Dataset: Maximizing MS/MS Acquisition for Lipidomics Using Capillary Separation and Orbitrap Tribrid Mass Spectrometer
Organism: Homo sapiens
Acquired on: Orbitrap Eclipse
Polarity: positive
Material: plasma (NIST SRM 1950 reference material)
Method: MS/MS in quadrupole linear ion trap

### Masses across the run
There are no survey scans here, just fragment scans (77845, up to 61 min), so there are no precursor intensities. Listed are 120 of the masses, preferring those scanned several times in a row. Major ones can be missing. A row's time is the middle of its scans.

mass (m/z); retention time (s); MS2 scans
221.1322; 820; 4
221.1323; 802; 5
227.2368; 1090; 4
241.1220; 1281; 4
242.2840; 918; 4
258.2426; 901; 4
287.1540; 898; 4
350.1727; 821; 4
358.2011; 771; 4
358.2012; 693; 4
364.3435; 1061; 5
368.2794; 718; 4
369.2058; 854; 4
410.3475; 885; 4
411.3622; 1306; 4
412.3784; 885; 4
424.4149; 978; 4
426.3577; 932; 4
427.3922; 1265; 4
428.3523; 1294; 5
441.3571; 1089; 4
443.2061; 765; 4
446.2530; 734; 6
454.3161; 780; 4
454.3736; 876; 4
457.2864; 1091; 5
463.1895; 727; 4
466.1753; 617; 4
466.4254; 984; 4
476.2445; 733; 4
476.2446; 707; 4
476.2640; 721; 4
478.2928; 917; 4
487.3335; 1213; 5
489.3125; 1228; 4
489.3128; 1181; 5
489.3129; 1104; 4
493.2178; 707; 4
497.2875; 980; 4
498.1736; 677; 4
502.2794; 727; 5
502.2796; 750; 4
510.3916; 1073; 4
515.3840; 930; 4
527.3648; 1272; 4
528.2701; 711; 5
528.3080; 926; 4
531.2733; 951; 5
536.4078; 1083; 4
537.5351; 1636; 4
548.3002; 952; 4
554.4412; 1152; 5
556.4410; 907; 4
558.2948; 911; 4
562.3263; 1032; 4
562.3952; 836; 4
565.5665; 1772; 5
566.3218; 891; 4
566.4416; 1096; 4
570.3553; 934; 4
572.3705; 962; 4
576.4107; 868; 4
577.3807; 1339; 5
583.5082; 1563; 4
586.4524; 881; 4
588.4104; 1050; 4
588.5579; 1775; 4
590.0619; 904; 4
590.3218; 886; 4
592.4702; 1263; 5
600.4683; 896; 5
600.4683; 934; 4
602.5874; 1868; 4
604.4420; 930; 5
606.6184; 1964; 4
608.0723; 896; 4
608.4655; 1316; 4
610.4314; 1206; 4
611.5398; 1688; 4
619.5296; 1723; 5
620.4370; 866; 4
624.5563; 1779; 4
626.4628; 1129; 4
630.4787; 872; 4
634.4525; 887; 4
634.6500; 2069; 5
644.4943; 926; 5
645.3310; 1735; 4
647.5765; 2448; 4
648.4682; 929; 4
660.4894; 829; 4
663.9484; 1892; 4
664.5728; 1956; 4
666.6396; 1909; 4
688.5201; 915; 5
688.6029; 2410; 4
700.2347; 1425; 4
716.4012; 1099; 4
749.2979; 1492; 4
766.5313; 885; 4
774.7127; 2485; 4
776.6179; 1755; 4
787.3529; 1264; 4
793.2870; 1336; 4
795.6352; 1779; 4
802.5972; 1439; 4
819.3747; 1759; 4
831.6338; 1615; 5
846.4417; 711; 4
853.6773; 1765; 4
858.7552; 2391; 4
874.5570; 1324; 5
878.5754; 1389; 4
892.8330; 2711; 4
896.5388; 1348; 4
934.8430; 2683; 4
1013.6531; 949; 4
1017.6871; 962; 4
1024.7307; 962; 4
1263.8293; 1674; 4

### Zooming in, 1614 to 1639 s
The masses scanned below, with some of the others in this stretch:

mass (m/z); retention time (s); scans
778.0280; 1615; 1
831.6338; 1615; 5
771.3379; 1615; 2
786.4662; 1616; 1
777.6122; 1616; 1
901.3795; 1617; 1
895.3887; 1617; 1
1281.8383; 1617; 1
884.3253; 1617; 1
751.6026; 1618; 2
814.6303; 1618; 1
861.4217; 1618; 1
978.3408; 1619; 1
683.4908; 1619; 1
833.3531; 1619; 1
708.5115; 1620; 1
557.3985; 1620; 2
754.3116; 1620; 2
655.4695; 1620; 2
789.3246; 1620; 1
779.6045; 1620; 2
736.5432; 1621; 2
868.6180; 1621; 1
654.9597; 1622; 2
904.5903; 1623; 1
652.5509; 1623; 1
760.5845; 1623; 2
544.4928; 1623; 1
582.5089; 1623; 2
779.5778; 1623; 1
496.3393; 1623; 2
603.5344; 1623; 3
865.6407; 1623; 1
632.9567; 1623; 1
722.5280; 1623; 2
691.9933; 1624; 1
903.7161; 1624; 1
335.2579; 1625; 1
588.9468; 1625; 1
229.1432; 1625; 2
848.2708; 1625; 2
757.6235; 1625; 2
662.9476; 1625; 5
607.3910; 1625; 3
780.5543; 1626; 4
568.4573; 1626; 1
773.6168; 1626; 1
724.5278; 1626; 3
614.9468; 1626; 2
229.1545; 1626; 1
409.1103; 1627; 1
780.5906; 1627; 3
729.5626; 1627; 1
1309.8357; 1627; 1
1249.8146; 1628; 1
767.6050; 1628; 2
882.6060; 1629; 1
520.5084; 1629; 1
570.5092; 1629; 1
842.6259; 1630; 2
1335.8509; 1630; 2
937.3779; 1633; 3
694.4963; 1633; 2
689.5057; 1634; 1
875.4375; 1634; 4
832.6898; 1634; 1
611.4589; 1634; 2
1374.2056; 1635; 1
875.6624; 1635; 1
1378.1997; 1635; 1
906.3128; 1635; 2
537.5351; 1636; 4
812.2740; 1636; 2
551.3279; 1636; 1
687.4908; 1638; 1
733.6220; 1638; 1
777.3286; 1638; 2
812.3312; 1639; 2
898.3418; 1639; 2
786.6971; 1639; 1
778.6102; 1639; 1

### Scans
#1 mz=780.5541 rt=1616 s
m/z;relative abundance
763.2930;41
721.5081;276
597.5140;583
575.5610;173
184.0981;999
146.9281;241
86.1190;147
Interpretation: Tentative composition C44H79NO8P+. This scan alone may not settle the call.

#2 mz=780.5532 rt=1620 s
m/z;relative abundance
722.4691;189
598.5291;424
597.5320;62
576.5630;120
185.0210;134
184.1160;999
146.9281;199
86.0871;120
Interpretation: The ion is C44H79NO8P+. This scan alone may not settle the call. Much of the strong signal is not assigned to this ion.

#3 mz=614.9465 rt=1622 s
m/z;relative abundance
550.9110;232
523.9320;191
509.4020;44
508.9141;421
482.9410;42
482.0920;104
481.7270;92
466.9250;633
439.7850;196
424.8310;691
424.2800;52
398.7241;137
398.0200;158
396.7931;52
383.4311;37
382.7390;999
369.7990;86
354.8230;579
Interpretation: Likely inorganic or metal-containing ion.

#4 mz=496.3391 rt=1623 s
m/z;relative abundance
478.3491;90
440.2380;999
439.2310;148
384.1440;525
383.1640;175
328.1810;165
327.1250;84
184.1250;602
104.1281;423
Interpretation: The ion is C24H51NO7P+. This scan alone may not settle the call. Much of the strong signal is not assigned to this ion.

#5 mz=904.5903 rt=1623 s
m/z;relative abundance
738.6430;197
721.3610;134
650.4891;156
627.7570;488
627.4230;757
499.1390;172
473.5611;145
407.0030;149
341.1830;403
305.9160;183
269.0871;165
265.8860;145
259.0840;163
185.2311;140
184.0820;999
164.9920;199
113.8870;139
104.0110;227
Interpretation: Tentative composition C47H87NO13P+.

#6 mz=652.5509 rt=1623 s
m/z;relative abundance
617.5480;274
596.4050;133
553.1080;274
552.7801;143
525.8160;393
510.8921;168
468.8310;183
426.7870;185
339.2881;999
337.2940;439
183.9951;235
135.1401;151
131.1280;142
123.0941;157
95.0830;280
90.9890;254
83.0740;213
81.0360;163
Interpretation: Tentative composition C39H74NO6+.

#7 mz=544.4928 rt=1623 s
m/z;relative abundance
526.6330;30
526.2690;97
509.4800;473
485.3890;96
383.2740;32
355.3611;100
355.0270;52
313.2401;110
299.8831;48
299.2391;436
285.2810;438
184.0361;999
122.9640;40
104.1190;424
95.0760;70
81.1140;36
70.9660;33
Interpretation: Tentative composition C32H66NO5+.

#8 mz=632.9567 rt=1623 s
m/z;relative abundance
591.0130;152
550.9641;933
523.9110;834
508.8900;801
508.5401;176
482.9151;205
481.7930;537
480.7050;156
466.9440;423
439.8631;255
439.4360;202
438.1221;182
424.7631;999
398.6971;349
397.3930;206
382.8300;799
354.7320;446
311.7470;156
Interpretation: Likely inorganic or metal-containing ion.

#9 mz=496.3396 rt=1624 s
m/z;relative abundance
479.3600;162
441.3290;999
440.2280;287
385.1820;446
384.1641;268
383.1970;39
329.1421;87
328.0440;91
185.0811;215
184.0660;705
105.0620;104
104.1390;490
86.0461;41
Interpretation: Tentative composition C24H51NO7P+. Much of the strong signal is not assigned to this ion.

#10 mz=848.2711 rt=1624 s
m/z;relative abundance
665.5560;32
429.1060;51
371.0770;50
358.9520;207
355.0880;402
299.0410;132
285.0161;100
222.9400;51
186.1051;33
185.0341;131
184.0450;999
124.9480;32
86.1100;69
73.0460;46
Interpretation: Likely siloxane background ion. This scan alone may not settle the call.

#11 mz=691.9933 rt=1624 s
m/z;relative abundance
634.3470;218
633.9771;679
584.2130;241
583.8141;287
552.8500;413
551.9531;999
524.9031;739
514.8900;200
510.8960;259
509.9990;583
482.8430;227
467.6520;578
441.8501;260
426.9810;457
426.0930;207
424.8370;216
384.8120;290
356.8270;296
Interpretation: Likely inorganic or metal-containing ion.

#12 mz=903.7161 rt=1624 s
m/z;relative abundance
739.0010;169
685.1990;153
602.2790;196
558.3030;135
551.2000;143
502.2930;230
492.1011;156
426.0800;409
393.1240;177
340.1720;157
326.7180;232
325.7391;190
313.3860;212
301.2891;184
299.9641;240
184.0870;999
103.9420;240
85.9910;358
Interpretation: Tentative composition C50H100N2O9P+.

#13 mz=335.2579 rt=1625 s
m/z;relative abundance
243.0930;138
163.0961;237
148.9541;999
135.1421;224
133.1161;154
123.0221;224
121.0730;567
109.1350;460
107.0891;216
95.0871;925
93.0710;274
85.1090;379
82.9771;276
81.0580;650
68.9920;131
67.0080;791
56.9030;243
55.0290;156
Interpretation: Formula: undetermined. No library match.

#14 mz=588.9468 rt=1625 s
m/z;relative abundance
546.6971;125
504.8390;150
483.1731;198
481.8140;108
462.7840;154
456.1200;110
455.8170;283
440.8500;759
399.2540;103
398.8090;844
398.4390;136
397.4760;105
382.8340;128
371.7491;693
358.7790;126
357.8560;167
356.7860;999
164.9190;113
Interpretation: Likely inorganic or metal-containing ion.

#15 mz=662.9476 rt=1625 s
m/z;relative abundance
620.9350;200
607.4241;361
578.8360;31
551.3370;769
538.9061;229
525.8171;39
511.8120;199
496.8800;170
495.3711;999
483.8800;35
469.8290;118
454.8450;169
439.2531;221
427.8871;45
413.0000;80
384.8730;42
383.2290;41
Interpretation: Likely inorganic or metal-containing ion. This scan alone may not settle the call.

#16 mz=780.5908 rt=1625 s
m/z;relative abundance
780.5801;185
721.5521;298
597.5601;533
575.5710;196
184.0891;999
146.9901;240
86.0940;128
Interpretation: A weak lead: PE 40:3, C45H84NO8P, [M+H-H2O]+. This scan alone may not settle the call.
Peak assignments:
  597.5601 = C41H73O2+
  721.5521 = C43H78O6P+ (loss of C2H5NO)
  780.5801 = C45H83NO7P+ precursor

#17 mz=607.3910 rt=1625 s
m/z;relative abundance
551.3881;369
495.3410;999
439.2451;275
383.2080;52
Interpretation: Tentative composition C38H56O4P+. This scan alone may not settle the call.

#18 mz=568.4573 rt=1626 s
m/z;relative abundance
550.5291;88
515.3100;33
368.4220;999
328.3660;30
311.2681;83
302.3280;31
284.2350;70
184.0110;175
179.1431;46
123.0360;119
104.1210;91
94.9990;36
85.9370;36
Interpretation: Tentative composition C33H62NO6+.

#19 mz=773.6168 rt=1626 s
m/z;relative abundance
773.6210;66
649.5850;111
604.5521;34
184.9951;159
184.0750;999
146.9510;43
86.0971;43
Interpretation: Tentative composition C43H86N2O7P+.
Peak assignments:
  86.0971 = C5H12N+
  184.0750 = C12H10NO+
  184.9951 = C2H6N2O6P+
  649.5850 = C40H77N2O4+
  773.6210 = C43H86N2O7P+ precursor

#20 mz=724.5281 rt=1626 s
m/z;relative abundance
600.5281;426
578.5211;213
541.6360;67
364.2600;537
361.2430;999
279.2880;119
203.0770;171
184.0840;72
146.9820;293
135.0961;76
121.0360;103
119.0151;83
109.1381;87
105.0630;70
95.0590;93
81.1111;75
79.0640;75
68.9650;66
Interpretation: The ion is C41H75NO7P+.

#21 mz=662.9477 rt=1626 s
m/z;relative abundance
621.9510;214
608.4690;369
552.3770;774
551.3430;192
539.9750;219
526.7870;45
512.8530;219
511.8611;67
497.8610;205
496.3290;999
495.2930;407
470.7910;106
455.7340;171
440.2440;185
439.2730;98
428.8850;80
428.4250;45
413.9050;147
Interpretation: Likely inorganic or metal-containing ion. This scan alone may not settle the call.

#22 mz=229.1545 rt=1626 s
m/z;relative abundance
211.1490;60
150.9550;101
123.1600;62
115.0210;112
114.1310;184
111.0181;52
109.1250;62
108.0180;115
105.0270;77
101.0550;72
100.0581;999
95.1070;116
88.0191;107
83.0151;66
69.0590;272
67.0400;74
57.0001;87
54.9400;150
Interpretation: Tentative composition C11H21N2O3+. This scan alone may not settle the call. Much of the strong signal is not assigned to this ion.

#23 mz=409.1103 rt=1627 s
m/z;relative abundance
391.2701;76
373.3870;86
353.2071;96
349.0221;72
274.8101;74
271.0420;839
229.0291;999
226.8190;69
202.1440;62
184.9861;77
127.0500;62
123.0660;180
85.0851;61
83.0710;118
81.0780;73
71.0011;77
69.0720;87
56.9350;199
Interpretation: Formula: undetermined. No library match.

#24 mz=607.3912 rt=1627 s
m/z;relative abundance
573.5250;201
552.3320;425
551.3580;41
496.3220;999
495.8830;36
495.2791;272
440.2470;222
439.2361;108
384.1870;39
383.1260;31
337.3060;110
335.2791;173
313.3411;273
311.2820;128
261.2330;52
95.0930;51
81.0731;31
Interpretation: Tentative composition C38H56O4P+. This scan alone may not settle the call.

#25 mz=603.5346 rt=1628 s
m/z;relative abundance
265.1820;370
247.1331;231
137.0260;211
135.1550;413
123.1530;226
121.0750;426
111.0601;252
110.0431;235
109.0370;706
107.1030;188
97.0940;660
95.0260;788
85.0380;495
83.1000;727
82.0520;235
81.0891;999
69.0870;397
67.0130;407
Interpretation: The ion is C39H71O4+. This scan alone may not settle the call. Much of the strong signal is not assigned to this ion.

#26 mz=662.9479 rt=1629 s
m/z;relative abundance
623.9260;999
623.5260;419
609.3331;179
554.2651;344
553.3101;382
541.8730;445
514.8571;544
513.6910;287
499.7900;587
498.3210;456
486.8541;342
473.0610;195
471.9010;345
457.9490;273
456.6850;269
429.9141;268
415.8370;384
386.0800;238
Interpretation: Likely inorganic or metal-containing ion. This scan alone may not settle the call.

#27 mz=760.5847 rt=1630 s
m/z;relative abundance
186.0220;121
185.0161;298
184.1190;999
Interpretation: The ion is C42H83NO8P+. This scan alone may not settle the call. Much of the strong signal is not assigned to this ion.

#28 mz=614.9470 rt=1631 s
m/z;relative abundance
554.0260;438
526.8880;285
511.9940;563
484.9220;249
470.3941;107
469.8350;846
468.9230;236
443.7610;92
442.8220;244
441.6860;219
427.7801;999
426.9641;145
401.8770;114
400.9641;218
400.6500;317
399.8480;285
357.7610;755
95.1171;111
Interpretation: Likely inorganic or metal-containing ion.

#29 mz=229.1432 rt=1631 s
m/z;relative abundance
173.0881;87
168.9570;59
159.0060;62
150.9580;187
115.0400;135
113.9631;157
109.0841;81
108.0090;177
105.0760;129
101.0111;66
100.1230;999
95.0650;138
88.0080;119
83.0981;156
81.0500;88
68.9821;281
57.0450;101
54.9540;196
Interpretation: Formula: undetermined. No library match.

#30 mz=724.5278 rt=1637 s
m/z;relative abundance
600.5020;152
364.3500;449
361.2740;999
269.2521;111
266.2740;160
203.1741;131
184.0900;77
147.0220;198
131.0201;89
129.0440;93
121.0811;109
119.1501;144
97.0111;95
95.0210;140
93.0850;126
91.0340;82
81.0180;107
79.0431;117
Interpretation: The ion is C41H75NO7P+.
Peak assignments:
  361.2740 = C23H37O3+

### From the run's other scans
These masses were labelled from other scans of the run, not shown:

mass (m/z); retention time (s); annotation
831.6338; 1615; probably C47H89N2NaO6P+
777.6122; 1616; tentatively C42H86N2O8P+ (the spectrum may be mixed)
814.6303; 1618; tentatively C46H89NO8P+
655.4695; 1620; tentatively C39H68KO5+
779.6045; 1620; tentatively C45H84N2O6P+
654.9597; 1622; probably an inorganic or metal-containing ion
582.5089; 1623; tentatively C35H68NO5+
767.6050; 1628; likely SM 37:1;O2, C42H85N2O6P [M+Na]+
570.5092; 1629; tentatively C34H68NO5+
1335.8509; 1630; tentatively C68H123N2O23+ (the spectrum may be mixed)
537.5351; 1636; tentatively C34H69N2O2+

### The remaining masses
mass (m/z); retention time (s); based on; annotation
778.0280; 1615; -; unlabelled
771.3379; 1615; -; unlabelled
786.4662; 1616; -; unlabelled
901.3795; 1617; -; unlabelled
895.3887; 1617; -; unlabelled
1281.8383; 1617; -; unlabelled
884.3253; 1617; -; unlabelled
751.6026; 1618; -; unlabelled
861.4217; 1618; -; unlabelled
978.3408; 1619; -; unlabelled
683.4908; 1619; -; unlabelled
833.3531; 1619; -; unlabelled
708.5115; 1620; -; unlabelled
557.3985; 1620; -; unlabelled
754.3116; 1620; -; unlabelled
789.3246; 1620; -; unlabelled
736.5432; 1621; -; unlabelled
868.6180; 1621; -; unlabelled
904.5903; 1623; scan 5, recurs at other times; tentatively C47H87NO13P+ (perhaps background, or a peak's tail)
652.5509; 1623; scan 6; tentatively C39H74NO6+
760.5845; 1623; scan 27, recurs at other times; probably C42H83NO8P+ (the spectrum may be mixed) (perhaps background, or a peak's tail)
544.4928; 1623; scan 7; tentatively C32H66NO5+
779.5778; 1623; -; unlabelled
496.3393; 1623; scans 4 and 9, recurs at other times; probably C24H51NO7P+ (the spectrum may be mixed) (perhaps background, or a peak's tail)
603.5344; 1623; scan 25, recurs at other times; probably C39H71O4+ (the spectrum may be mixed) (perhaps background, or a peak's tail)
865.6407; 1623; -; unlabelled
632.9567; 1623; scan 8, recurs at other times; probably an inorganic or metal-containing ion (perhaps background, or a peak's tail)
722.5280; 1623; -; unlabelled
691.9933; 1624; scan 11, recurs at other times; probably an inorganic or metal-containing ion (perhaps background, or a peak's tail)
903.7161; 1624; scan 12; tentatively C50H100N2O9P+
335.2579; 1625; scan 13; unlabelled
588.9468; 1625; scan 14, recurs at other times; probably an inorganic or metal-containing ion (perhaps background, or a peak's tail)
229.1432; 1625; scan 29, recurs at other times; unlabelled (perhaps background, or a peak's tail)
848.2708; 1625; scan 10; probably a siloxane background ion
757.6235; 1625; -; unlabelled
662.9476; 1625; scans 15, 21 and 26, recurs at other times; probably an inorganic or metal-containing ion (perhaps background, or a peak's tail)
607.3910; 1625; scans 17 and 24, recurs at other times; tentatively C38H56O4P+ (perhaps background, or a peak's tail)
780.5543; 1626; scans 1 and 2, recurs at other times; tentatively C44H79NO8P+ (perhaps background, or a peak's tail)
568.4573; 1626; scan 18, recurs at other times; tentatively C33H62NO6+ (perhaps background, or a peak's tail)
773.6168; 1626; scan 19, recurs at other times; tentatively C43H86N2O7P+ (perhaps background, or a peak's tail)
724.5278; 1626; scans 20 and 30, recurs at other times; probably C41H75NO7P+ (perhaps background, or a peak's tail)
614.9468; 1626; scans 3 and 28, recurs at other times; probably an inorganic or metal-containing ion (perhaps background, or a peak's tail)
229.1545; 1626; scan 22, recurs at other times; tentatively C11H21N2O3+ (the spectrum may be mixed) (perhaps background, or a peak's tail)
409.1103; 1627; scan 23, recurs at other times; unlabelled (perhaps background, or a peak's tail)
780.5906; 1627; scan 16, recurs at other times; tentatively PE 40:3, C45H84NO8P [M+H-H2O]+ (perhaps background, or a peak's tail)
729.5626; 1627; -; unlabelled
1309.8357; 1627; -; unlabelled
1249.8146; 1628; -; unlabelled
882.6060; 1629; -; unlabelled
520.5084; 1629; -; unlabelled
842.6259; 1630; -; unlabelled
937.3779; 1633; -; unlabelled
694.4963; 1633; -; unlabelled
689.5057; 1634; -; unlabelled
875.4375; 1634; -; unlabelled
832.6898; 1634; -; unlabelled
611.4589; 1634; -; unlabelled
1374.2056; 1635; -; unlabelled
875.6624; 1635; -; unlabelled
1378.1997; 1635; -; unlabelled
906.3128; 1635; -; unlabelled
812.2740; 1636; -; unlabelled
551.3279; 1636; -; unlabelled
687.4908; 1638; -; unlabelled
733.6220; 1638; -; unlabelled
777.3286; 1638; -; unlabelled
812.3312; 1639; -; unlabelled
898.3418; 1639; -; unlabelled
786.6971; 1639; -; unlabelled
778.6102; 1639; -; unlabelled